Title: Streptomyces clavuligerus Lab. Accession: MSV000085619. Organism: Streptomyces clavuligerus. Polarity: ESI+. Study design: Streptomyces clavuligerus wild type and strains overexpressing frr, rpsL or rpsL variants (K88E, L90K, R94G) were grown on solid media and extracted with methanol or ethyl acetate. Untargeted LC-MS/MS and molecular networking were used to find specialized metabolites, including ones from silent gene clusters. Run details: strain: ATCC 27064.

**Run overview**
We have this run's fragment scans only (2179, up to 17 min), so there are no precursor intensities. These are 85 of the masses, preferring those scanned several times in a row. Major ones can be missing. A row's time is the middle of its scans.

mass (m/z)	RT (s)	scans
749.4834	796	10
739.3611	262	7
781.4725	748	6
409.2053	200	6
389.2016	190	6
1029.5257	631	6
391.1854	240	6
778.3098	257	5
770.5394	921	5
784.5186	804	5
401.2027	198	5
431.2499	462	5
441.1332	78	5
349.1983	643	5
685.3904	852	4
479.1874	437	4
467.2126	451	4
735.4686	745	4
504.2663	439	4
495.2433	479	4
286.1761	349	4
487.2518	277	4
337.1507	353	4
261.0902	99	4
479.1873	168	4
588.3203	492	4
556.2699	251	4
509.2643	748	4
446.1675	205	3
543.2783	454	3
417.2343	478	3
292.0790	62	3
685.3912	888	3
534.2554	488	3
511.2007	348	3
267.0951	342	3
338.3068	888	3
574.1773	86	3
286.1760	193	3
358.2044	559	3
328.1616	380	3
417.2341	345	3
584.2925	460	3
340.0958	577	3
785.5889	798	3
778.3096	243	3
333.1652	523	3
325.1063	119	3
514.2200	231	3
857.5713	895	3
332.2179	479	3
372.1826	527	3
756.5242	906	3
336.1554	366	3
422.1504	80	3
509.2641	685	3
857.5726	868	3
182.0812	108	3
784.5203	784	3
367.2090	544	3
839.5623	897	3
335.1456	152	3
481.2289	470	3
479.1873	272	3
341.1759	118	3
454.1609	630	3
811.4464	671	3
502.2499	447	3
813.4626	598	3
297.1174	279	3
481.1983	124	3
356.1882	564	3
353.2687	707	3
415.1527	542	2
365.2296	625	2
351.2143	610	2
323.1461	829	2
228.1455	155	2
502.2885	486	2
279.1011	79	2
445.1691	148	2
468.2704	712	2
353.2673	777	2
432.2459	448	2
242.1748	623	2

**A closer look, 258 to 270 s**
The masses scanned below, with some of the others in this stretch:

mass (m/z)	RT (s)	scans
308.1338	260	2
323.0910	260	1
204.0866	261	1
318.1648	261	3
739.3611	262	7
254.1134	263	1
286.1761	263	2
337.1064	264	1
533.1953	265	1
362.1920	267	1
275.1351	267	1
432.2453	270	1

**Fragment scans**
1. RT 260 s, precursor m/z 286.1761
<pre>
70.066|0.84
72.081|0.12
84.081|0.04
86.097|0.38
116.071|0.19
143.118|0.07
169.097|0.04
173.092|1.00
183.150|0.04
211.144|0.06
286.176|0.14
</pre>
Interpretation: Tentatively Ile-Pro-Gly, CCC(C)C(N)C(=O)N1CCCC1C(=O)NCC(=O)O or a related isomer (C13H23N3O4, [M+H]+). Confidence 0.51. Likely class: Carboxylic acids and derivatives.
Assigned peaks:
286.176 C13H24N3O4+ (precursor)
211.144 C11H19N2O2+ (loss of C2H5NO2)
183.150 C10H19N2O+
173.092 C7H13N2O3+
169.097 C8H13N2O2+
143.118 C7H15N2O+
116.071 C5H10NO2+
86.097 C5H12N+
84.081 C5H10N+
72.081 C4H10N+
70.066 C4H8N+

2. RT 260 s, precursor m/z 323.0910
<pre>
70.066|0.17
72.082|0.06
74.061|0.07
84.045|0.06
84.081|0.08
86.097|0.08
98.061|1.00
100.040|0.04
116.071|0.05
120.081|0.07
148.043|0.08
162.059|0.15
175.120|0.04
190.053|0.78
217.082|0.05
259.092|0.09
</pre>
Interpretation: Ion C11H19N2O7S+, likely [M+H]+ of C11H18N2O7S; structure open. Confidence 0.88. Likely class: Carboxylic acids and derivatives.
Assigned peaks:
259.092 C10H15N2O6+ (loss of CH4OS)
217.082 C8H13N2O5+
190.053 C7H12NO3S+
162.059 C6H12NO2S+
148.043 C5H10NO2S+
120.081 C8H10N+
116.071 C5H10NO2+
100.040 C4H6NO2+
98.061 C5H8NO+
86.097 C5H12N+
84.081 C5H10N+
84.045 C4H6NO+
74.061 C3H8NO+
72.082 C4H10N+
70.066 C4H8N+
Structure candidates for C11H18N2O7S [M+H]+, most likely first:
0.16 CC(=O)NC(CCS(C)=O)C(=O)NC(CC(=O)O)C(=O)O (in silico)
0.84 something else

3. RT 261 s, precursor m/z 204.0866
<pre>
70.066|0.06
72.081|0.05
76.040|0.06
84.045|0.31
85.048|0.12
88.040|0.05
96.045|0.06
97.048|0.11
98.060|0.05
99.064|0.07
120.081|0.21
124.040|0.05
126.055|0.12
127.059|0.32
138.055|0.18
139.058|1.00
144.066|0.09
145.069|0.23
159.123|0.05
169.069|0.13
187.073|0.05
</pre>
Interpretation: Composition C8H14NO5+; not identified further. Possibly formed in the source.

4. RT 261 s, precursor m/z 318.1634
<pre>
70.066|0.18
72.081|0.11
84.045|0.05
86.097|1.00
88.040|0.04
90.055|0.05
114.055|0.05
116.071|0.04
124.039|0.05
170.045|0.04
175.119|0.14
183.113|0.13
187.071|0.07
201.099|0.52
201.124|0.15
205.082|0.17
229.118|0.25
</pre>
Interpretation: Low-mass fragments fit 90.055 C3H8NO2+, 86.097 C5H12N+, 72.081 C4H10N+, 70.066 C4H8N+. Commonly read as 86.097 (leucine or isoleucine immonium), 70.066 (proline immonium), though other structures fit. No formula scored well. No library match.

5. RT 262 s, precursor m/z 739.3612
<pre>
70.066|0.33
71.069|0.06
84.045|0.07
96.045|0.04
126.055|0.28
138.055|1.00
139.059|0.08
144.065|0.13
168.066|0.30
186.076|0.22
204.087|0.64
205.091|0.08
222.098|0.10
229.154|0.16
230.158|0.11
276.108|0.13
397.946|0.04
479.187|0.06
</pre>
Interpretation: Low-mass fragments fit 168.066 C8H10NO3+, 144.065 C6H10NO3+, 138.055 C7H8NO2+, 126.055 C6H8NO2+. No formula scored well. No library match.

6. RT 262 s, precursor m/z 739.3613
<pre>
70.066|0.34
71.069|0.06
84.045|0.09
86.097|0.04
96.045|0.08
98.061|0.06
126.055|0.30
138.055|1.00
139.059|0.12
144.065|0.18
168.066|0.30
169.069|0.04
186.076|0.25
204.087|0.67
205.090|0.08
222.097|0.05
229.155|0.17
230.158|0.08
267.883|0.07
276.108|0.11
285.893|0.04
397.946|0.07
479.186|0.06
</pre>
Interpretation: Low-mass fragments fit 168.066 C8H10NO3+, 144.065 C6H10NO3+, 138.055 C7H8NO2+, 126.055 C6H8NO2+, 98.061 C5H8NO+, 96.045 C5H6NO+, 84.045 C4H6NO+, 70.066 C4H8N+. Commonly read as 70.066 (proline immonium), though other structures fit. No formula scored well. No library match.

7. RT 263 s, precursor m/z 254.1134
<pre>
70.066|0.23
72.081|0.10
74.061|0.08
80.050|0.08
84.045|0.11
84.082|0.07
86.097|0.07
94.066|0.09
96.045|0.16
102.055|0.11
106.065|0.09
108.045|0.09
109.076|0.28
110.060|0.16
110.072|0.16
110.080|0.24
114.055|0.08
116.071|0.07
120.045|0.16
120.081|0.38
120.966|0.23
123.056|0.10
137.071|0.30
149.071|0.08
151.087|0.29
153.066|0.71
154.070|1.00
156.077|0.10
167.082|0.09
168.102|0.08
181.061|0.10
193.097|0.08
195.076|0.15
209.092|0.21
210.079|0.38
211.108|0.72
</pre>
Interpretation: Mass differences fit HNCO to 211.108, CH3NO to 209.092. Low-mass fragments fit 167.082 C8H11N2O2+, 156.077 C6H10N3O2+, 153.066 C7H9N2O2+, 151.087 C8H11N2O+, 149.071 C8H9N2O+, 137.071 C7H9N2O+, 123.056 C6H7N2O+, 120.081 C8H10N+, 116.071 C5H10NO2+, 114.055 C5H8NO2+, 110.072 C5H8N3+, 110.060 C6H8NO+, 109.076 C6H9N2+, 108.045 C6H6NO+, 106.065 C7H8N+, 102.055 C4H8NO2+, 96.045 C5H6NO+, 94.066 C6H8N+, 86.097 C5H12N+, 84.045 C4H6NO+, 80.050 C5H6N+. Commonly read as 120.081 (phenylalanine immonium), 110.072 (histidine immonium), though other structures fit. No formula scored well. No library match.

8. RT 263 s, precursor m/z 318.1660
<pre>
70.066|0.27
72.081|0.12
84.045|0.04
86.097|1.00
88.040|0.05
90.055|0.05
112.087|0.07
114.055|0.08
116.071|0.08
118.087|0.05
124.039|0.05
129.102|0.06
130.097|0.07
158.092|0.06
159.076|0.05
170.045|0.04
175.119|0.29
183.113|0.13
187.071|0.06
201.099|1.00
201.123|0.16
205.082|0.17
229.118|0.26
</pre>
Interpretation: Ion C13H24N3O6+, likely [M+H]+ of C13H23N3O6; structure open. A better scan would help confirm this. Confidence 0.85.
Assigned peaks:
229.118 C10H17N2O4+ (loss of C3H7NO2)
205.082 C7H13N2O5+
201.123 C9H17N2O3+
187.071 C7H11N2O4+
183.113 C9H15N2O2+
170.045 C7H8NO4+
159.076 C6H11N2O3+
158.092 C6H12N3O2+
130.097 C5H12N3O+
129.102 C6H13N2O+
124.039 C6H6NO2+
118.087 C5H12NO2+
116.071 C5H10NO2+
114.055 C5H8NO2+
112.087 C5H10N3+
90.055 C3H8NO2+
88.040 C3H6NO2+
86.097 C5H12N+
84.045 C4H6NO+
72.081 C4H10N+
70.066 C4H8N+

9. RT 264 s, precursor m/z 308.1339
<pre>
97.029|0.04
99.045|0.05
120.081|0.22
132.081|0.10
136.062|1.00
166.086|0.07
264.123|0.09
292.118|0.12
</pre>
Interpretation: Composition C12H22NO8+; not identified further. A better scan would help confirm this.

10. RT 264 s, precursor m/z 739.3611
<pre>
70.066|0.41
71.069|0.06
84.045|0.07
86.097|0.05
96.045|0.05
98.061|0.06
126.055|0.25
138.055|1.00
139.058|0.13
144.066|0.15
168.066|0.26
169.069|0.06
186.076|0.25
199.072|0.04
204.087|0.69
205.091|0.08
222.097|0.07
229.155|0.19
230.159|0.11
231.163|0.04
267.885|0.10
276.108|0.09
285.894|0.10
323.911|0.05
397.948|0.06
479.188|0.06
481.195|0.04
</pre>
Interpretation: Low-mass fragments fit 168.066 C8H10NO3+, 144.066 C6H10NO3+, 138.055 C7H8NO2+, 126.055 C6H8NO2+. No formula scored well. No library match.

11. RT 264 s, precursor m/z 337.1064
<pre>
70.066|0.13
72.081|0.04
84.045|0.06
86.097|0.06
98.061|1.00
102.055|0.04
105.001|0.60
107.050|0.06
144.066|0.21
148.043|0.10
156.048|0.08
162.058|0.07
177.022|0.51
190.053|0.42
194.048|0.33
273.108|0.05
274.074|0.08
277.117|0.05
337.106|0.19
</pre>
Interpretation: Ion C12H21N2O7S+, likely [M+H]+ of C12H20N2O7S; structure open. Confidence 0.98. Likely class: Carboxylic acids and derivatives.
Assigned peaks:
337.106 C12H21N2O7S+ (precursor)
274.074 C11H16NO5S+ (loss of CH5NO2)
194.048 C6H12NO4S+
190.053 C7H12NO3S+
177.022 C6H9O4S+
162.058 C6H12NO2S+
156.048 C7H10NOS+
148.043 C5H10NO2S+
144.066 C6H10NO3+
107.050 C7H7O+
105.001 C3H5O2S+
102.055 C4H8NO2+
98.061 C5H8NO+
86.097 C5H12N+
84.045 C4H6NO+
72.081 C4H10N+
70.066 C4H8N+
Structure candidates for C12H20N2O7S [M+H]+, most likely first:
0.19 NC(CCCC(=O)NC(CSCCC(=O)O)C(=O)O)C(=O)O (in silico)
0.81 something else

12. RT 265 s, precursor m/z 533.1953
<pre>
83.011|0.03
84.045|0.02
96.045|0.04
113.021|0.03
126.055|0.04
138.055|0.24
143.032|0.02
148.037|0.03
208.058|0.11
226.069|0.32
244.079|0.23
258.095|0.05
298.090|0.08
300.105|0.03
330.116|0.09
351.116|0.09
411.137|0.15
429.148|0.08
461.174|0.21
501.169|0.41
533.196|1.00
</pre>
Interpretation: Ion C20H34N2NaO13+, likely [M+Na]+ of C20H34N2O13; structure open. Confidence 0.99. Likely class: Organooxygen compounds.
Assigned peaks:
533.196 C20H34N2NaO13+ (precursor)
501.169 C19H30N2NaO12+ (loss of CH4O)
461.174 C17H30N2NaO11+ (loss of C3H4O2)
429.148 C16H26N2NaO10+
411.137 C16H24N2NaO9+
351.116 C14H20N2NaO7+
330.116 C12H21NNaO8+
298.090 C11H17NNaO7+
258.095 C9H17NNaO6+
244.079 C8H15NNaO6+
226.069 C8H13NNaO5+
208.058 C8H11NNaO4+
148.037 C6H7NNaO2+
143.032 C4H8NaO4+
138.055 C7H8NO2+
126.055 C6H8NO2+
113.021 C3H6NaO3+
96.045 C5H6NO+
84.045 C4H6NO+
83.011 C2H4NaO2+
Structure candidates for C20H34N2O13 [M+Na]+, most likely first:
0.18 COC1OC(CO)C(OC2OC(CO)C(O)C(O)C2NC(C)=O)C(OC(C)C(=O)O)C1NC(C)=O (in silico)
0.82 something else

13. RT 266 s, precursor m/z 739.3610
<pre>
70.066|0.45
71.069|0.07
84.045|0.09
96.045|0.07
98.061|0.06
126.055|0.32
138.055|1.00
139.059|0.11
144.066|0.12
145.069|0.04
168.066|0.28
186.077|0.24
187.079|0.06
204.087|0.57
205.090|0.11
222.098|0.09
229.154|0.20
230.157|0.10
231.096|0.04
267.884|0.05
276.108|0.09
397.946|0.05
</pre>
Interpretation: Low-mass fragments fit 168.066 C8H10NO3+, 144.066 C6H10NO3+, 138.055 C7H8NO2+, 126.055 C6H8NO2+, 96.045 C5H6NO+, 84.045 C4H6NO+. No formula scored well. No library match.

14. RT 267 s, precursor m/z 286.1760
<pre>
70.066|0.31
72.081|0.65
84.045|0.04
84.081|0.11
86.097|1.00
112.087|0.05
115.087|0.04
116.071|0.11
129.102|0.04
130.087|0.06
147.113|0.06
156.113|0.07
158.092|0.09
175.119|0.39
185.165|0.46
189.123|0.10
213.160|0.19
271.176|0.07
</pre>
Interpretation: Ion C13H24N3O4+, likely [M+H]+ of C13H23N3O4; structure open. Confidence 0.96.
Assigned peaks:
213.160 C11H21N2O2+ (loss of C2H3NO2)
189.123 C8H17N2O3+ (loss of C5H7NO)
185.165 C10H21N2O+
158.092 C6H12N3O2+
156.113 C7H14N3O+
147.113 C6H15N2O2+
130.087 C6H12NO2+
129.102 C6H13N2O+
116.071 C5H10NO2+
115.087 C5H11N2O+
112.087 C5H10N3+
86.097 C5H12N+
84.081 C5H10N+
84.045 C4H6NO+
72.081 C4H10N+
70.066 C4H8N+

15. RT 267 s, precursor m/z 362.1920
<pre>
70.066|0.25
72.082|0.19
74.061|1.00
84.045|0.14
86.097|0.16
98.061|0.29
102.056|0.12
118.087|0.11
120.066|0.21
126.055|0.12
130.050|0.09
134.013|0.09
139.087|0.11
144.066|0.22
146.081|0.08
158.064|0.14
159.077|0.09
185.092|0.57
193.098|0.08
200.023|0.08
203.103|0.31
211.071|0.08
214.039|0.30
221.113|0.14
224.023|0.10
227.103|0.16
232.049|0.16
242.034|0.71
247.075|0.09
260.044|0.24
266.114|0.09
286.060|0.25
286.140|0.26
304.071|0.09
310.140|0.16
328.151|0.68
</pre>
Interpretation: Ion C15H28N3O7+, likely [M+H]+ of C15H27N3O7; structure open. Confidence 0.76.
Assigned peaks:
328.151 C14H22N3O6+
310.140 C14H20N3O5+
286.140 C12H20N3O5+ (loss of C3H8O2)
266.114 C12H16N3O4+
227.103 C10H15N2O4+
221.113 C8H17N2O5+
203.103 C8H15N2O4+
193.098 C10H13N2O2+
185.092 C8H13N2O3+
159.077 C6H11N2O3+
146.081 C6H12NO3+
144.066 C6H10NO3+
139.087 C7H11N2O+
130.050 C5H8NO3+
126.055 C6H8NO2+
120.066 C4H10NO3+
118.087 C5H12NO2+
102.056 C4H8NO2+
98.061 C5H8NO+
86.097 C5H12N+
84.045 C4H6NO+
74.061 C3H8NO+
72.082 C4H10N+
70.066 C4H8N+

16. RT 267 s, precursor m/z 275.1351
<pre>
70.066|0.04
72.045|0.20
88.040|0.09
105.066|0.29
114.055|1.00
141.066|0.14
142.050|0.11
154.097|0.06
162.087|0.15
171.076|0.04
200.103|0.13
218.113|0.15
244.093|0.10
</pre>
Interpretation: Ion C10H19N4O5+, likely [M+H]+ of C10H18N4O5; structure open. Confidence 0.99.
Assigned peaks:
244.093 C9H14N3O5+ (loss of CH5N)
218.113 C8H16N3O4+ (loss of C2H3NO)
200.103 C8H14N3O3+ (loss of C2H5NO2)
171.076 C7H11N2O3+
162.087 C5H12N3O3+
154.097 C7H12N3O+
142.050 C6H8NO3+
141.066 C6H9N2O2+
114.055 C5H8NO2+
105.066 C3H9N2O2+
88.040 C3H6NO2+
72.045 C3H6NO+
70.066 C4H8N+

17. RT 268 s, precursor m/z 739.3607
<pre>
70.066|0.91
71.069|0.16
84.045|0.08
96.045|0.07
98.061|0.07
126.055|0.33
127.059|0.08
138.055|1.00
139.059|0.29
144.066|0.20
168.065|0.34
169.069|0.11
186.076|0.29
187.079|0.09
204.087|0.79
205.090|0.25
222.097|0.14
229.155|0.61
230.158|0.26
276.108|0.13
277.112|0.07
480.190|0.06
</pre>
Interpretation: Low-mass fragments fit 168.065 C8H10NO3+, 144.066 C6H10NO3+, 138.055 C7H8NO2+, 126.055 C6H8NO2+, 98.061 C5H8NO+, 96.045 C5H6NO+, 84.045 C4H6NO+. No formula scored well. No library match.

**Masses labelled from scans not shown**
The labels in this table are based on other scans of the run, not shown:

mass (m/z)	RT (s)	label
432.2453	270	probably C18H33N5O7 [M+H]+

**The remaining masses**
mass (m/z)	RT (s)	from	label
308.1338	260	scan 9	probably C12H22NO8+
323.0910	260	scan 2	probably C11H18N2O7S [M+H]+
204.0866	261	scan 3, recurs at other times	probably C8H14NO5+ (perhaps background, or a peak's tail)
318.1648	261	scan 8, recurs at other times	probably C13H23N3O6 [M+H]+ (perhaps background, or a peak's tail)
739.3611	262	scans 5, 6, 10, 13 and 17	not assigned
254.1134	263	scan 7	not assigned
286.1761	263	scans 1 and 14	tentatively Ile-Pro-Gly or an isomer, C13H23N3O4 [M+H]+
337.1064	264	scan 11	probably C12H20N2O7S [M+H]+
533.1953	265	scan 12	probably C20H34N2O13 [M+Na]+
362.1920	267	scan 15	probably C15H27N3O7 [M+H]+
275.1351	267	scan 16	probably C10H18N4O5 [M+H]+